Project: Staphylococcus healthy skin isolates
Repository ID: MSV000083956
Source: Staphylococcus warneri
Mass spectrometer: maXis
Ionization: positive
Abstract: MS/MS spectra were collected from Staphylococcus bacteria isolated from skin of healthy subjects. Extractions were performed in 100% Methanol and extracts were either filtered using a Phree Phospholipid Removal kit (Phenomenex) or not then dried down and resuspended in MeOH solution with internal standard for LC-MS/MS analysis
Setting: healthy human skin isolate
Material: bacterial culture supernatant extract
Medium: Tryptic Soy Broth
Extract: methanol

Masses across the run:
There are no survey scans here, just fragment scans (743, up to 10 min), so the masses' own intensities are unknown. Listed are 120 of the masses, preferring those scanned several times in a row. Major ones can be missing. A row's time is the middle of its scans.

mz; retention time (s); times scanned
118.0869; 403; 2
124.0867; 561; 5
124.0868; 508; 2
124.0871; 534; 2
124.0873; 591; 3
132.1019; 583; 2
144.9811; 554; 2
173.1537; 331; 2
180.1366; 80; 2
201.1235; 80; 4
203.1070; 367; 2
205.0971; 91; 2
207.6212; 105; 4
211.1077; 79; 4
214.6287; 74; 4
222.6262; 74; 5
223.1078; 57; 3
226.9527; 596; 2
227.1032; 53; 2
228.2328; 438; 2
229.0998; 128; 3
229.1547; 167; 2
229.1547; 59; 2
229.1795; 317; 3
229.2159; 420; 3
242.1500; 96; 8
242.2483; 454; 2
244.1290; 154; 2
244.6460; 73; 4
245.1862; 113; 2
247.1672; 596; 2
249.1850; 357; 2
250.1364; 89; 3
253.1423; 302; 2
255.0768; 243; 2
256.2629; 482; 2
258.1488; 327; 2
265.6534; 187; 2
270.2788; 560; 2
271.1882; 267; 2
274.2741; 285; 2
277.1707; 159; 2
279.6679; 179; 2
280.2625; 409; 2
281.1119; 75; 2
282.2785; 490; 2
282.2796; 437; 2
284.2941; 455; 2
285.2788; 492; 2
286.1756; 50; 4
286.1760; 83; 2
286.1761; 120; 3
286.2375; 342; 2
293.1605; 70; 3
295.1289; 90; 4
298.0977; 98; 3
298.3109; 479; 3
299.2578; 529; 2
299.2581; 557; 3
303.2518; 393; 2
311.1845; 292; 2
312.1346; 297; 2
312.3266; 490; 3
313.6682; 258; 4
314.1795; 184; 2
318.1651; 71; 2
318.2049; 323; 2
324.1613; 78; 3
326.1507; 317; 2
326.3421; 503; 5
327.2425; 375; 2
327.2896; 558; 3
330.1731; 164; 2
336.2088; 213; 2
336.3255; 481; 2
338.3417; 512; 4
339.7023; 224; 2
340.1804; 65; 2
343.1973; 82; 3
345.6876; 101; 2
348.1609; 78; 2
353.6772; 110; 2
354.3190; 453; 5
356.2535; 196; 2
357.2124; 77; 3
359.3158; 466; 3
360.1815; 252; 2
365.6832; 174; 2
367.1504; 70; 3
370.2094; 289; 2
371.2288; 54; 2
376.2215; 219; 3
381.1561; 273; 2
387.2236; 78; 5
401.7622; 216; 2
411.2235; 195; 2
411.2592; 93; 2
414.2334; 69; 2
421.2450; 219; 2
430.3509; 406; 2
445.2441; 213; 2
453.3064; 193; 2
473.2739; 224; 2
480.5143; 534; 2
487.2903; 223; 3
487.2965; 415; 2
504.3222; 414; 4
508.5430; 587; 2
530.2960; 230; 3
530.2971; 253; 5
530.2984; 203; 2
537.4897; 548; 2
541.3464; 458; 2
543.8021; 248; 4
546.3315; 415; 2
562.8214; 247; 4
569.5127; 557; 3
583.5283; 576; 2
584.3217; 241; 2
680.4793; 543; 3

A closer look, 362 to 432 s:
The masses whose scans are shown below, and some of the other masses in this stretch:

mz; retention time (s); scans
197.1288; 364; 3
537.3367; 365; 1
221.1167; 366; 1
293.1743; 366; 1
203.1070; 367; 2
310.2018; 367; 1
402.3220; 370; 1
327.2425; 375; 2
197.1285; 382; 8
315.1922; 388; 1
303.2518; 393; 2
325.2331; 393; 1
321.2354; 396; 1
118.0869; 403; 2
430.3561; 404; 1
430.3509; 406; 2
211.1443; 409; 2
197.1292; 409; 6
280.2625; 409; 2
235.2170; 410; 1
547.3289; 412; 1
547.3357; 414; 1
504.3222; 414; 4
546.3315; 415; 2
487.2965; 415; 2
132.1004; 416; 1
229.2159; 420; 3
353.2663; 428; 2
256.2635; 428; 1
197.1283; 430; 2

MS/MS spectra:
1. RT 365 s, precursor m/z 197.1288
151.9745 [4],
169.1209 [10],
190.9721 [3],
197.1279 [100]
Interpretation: Tentative composition C10H17N2O2+. A better scan would help confirm this.

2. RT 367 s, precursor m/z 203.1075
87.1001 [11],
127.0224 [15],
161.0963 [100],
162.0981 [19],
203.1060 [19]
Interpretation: Tentative composition C13H15O2+. Estimated probability 0.62.
Assigned peaks: 203.1060 = C13H15O2+ (precursor); 161.0963 = C11H13O+ (loss of C2H2O)
Structure candidates for C13H14O2 [M+H]+, most likely first: 0.43 CC(=O)c1ccc2c(c1)C=CC(C)(C)O2; 0.05 octadecanoyl-[ACP], C=C(C)C1Cc2cc(C(C)=O)ccc2O1; 0.52 other

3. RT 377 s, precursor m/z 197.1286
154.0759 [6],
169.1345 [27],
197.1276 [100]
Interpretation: Likely formula C10H16N2O2 ([M+H]+, ion C10H17N2O2+). A better scan would help confirm this. Estimated probability 0.76.
Assigned peaks: 197.1276 = C10H17N2O2+ (precursor); 169.1345 = C9H17N2O+ (loss of CO)
Structure candidates for C10H16N2O2 [M+H]+, most likely first: 0.06 CCCC1NC(=O)C2CCCN2C1=O; 0.03 2-(oxolan-2-yl)-4-propan-2-yl-1,4-dihydroimidazol-5-one, CC(C)C1N=C(C2CCCO2)NC1=O; 0.03 3-cyclopropyl-6-propan-2-ylpiperazine-2,5-dione, CC(C)C1NC(=O)C(C2CC2)NC1=O; 0.88 other

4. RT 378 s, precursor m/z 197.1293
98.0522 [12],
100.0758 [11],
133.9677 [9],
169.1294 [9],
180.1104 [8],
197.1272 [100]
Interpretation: Tentative composition C10H17N2O2+. A better scan would help confirm this.

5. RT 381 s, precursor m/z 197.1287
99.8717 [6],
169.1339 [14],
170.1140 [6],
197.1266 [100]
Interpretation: Tentative composition C10H17N2O2+. Estimated probability 0.52.
Assigned peaks: 197.1266 = C10H17N2O2+ (precursor); 169.1339 = C9H17N2O+ (loss of CO)

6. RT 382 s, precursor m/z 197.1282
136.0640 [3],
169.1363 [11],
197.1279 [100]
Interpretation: Ion formula C10H17N2O2+; adduct and structure open. A better scan would help confirm this.

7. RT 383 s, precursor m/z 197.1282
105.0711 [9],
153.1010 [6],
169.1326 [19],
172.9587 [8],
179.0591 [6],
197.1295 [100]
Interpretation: Tentative composition C10H17N2O2+. Estimated probability 0.60.
Assigned peaks: 197.1295 = C10H17N2O2+ (precursor); 169.1326 = C9H17N2O+ (loss of CO); 153.1010 = C8H13N2O+ (loss of C2H4O); 105.0711 = C8H9+ (loss of C2H8N2O2)

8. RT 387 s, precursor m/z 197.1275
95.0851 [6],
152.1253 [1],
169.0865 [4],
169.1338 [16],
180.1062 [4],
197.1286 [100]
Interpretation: Likely formula C10H16N2O2 ([M+H]+, ion C10H17N2O2+). Estimated probability 0.80.
Assigned peaks: 197.1286 = C10H17N2O2+ (precursor); 169.1338 = C9H17N2O+ (loss of CO); 95.0851 = C7H11+ (loss of C3H6N2O2)

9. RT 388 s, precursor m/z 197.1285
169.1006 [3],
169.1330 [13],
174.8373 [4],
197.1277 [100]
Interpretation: Likely formula C10H16N2O2 ([M+H]+, ion C10H17N2O2+). Estimated probability 0.80.
Assigned peaks: 197.1277 = C10H17N2O2+ (precursor); 169.1330 = C9H17N2O+ (loss of CO)

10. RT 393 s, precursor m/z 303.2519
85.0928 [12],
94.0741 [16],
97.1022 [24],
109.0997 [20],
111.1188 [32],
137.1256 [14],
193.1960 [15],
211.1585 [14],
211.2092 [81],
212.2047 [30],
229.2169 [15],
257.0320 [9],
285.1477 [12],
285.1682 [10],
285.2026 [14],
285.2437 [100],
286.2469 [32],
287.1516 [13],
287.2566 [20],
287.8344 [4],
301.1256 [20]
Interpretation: Ion formula C17H35O4+; adduct and structure open. A better scan would help confirm this. Much of the strong signal is not assigned to this ion.

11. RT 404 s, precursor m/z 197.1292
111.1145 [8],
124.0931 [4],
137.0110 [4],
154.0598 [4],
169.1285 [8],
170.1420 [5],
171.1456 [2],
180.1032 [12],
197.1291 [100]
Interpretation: Ion formula C10H17N2O2+; adduct and structure open. A better scan would help confirm this.

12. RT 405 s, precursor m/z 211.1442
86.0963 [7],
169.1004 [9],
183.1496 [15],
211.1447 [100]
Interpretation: Likely formula C11H18N2O2 ([M+H]+, ion C11H19N2O2+). Estimated probability 0.84.
Assigned peaks: 211.1447 = C11H19N2O2+ (precursor); 183.1496 = C10H19N2O+ (loss of CO); 86.0963 = C5H12N+ (loss of C6H7NO2)
Structure candidates for C11H18N2O2 [M+H]+, most likely first: 0.37 Cyclo(proline-leucine), CC(C)CC1NC(=O)C2CCCN2C1=O; 0.63 other

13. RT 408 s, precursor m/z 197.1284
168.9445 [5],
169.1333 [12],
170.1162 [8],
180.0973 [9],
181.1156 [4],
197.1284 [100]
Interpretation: Likely formula C10H16N2O2 ([M+H]+, ion C10H17N2O2+). Estimated probability 0.83.
Assigned peaks: 197.1284 = C10H17N2O2+ (precursor); 170.1162 = C9H16NO2+ (loss of HCN); 169.1333 = C9H17N2O+ (loss of CO)
Structure candidates for C10H16N2O2 [M+H]+, most likely first: 0.07 6-(cyclopropanecarbonyl)-3,3-dimethylpiperazin-2-one, CC1(C)NCC(C(=O)C2CC2)NC1=O; 0.03 6-[(2S)-butan-2-yl]-4,7-diazaspiro[2.5]octane-5,8-dione, CCC(C)C1NC(=O)C2(CC2)NC1=O; 0.90 other

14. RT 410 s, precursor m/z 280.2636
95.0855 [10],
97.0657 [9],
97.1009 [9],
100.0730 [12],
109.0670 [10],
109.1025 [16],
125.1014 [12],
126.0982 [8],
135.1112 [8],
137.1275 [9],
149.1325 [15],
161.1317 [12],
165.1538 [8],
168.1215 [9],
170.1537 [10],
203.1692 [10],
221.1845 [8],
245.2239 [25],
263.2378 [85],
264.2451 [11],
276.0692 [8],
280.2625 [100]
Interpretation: A weak lead: FA 18:2 amide, C18H33NO, [M+H]+. Estimated probability 0.57.
Assigned peaks: 280.2625 = C18H34NO+ (precursor); 263.2378 = C18H31O+ (loss of NH3); 245.2239 = C18H29+ (loss of H2O + NH3); 170.1537 = C10H20NO+ (loss of C8H14); 149.1325 = C11H17+ (loss of C7H17NO); 109.1025 = C8H13+ (loss of C10H21NO); 97.1009 = C7H13+ (loss of C11H21NO); 97.0657 = C6H9O+ (loss of C12H25N); 95.0855 = C7H11+ (loss of C11H23NO)

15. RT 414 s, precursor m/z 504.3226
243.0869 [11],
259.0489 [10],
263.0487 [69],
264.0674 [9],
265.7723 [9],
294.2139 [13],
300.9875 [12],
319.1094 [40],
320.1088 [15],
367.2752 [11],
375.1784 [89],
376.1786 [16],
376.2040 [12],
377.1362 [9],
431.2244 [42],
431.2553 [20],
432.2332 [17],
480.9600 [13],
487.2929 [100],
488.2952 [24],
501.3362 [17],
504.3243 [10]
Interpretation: Tentative composition C29H47NO4P+.

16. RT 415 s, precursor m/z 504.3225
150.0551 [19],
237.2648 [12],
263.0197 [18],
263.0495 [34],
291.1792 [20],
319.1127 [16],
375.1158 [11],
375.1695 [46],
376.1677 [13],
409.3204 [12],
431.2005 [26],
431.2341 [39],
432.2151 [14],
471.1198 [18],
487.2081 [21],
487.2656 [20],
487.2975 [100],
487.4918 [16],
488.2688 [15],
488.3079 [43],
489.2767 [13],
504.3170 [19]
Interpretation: Tentative composition C29H47NO4P+. Another ion of the same compound would help confirm this.

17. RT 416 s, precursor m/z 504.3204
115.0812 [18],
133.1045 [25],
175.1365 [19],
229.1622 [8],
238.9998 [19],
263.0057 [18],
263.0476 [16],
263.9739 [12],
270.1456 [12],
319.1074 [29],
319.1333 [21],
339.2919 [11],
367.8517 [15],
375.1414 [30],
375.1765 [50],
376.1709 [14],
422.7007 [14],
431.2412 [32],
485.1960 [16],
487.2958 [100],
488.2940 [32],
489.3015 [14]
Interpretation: Tentative composition C31H42N3O3+. Estimated probability 0.70.
Assigned peaks: 488.2940 = C30H38N3O3+ (loss of CH4); 487.2958 = C31H39N2O3+ (loss of NH3); 319.1333 = C21H19O3+ (loss of C10H23N3); 319.1074 = C19H15N2O3+ (loss of C12H27N); 270.1456 = C17H20NO2+

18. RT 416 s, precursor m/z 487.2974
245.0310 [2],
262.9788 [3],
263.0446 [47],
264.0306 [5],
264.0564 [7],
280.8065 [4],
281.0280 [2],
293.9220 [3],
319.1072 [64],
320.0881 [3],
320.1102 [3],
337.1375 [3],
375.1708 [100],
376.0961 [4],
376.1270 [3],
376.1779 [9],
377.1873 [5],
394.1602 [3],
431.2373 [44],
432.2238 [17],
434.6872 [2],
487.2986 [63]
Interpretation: [M+H]+ of C29H43O4P; best candidate, uncertain: CC(C)(C)c1cc2c(c(C(C)(C)C)c1)OP(=O)(O)Oc1c(cc(C(C)(C)C)cc1C(C)(C)C)C2. Estimated probability 0.52. Class: Organic phosphoric acids and derivatives.
Assigned peaks: 487.2986 = C29H44O4P+ (precursor); 431.2373 = C25H36O4P+ (loss of C4H8); 377.1873 = C21H30O4P+ (loss of C8H14); 375.1708 = C21H28O4P+ (loss of C8H16); 319.1072 = C17H20O4P+ (loss of C12H24); 263.0446 = C13H12O4P+
Structure candidates for C29H43O4P [M+H]+, most likely first: 0.52 CC(C)(C)c1cc2c(c(C(C)(C)C)c1)OP(=O)(O)Oc1c(cc(C(C)(C)C)cc1C(C)(C)C)C2; 0.04 CC(C)(C)c1ccc2c(C(C)(C)C)c1Cc1c(C(C)(C)C)ccc(c1C(C)(C)C)OP(=O)(O)O2; 0.04 COP1(=O)Oc2c(cc(C(C)(C)C)cc2C(C)(C)C)-c2cc(C(C)(C)C)cc(C(C)(C)C)c2O1; 0.04 CC(C)(C)c1cc2c(c(C(C)(C)C)c1)Cc1c(cc(C(C)(C)C)cc1C(C)(C)C)OP(=O)(O)O2; 0.36 other

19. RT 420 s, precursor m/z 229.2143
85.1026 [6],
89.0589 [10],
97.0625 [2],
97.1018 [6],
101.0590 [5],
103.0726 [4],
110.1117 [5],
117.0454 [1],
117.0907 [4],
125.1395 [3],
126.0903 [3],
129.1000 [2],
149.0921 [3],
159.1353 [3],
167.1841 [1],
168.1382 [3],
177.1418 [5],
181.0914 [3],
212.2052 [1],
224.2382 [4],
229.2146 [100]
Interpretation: Tentative composition C14H29O2+.

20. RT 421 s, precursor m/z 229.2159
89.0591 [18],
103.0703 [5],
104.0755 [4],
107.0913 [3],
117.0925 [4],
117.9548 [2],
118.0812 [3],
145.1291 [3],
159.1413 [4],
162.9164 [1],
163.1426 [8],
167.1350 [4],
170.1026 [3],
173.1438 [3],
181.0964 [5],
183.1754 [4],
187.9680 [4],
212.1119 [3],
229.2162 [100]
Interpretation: Likely formula C14H28O2 ([M+H]+, ion C14H29O2+).

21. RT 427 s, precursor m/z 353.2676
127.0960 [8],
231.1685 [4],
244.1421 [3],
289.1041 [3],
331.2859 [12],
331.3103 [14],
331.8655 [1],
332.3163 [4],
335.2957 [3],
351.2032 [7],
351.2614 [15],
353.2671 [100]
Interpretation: Tentative composition C19H38NaO4+. Another ion of the same compound would help confirm this.

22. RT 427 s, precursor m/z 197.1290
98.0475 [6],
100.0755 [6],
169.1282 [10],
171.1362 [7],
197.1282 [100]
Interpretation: Tentative composition C10H17N2O2+. A better scan would help confirm this.

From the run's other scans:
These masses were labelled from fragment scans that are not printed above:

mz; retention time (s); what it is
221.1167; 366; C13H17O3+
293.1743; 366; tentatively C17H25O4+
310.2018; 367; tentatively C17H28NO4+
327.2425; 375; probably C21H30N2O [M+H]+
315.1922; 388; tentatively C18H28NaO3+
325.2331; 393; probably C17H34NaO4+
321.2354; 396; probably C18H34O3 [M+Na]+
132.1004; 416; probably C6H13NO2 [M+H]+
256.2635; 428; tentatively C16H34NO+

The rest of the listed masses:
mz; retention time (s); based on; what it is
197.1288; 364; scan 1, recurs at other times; tentatively C10H17N2O2+ (perhaps background, or a peak's tail)
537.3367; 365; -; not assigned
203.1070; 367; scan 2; tentatively C13H15O2+
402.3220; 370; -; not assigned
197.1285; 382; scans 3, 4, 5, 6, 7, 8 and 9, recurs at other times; probably C10H16N2O2 [M+H]+ (perhaps background, or a peak's tail)
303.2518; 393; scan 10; probably C17H35O4+ (the spectrum may be mixed)
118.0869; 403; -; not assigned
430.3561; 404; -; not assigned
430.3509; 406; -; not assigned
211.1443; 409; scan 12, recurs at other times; probably C11H18N2O2 [M+H]+ (perhaps background, or a peak's tail)
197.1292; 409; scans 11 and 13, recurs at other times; probably C10H16N2O2 [M+H]+ (perhaps background, or a peak's tail)
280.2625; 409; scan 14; tentatively FA 18:2 amide, C18H33NO [M+H]+
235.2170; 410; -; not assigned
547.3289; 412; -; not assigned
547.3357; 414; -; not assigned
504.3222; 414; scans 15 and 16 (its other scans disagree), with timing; probably [M+NH4]+ of the molecule that gives 487.2965 (C29H43O4P), usually a lab contaminant
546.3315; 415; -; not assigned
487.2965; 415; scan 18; tentatively CC(C)(C)c1cc2c(c(C(C)(C)C)c1)OP(=O)(O)Oc1c(cc(C(C)(C)C)cc1C(C)(C)C)C2, C29H43O4P [M+H]+, usually a lab contaminant
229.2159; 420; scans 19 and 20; probably C14H28O2 [M+H]+
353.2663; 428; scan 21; tentatively C19H38NaO4+
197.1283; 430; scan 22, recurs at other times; tentatively C10H17N2O2+ (perhaps background, or a peak's tail)

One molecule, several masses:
- At 415 s, 2 masses probably come from one molecule, tentatively CC(C)(C)c1cc2c(c(C(C)(C)C)c1)OP(=O)(O)Oc1c(cc(C(C)(C)C)cc1C(C)(C)C)C2 (C29H43O4P), usually a lab contaminant: 487.2965 [M+H]+ and 504.3222 [M+NH4]+.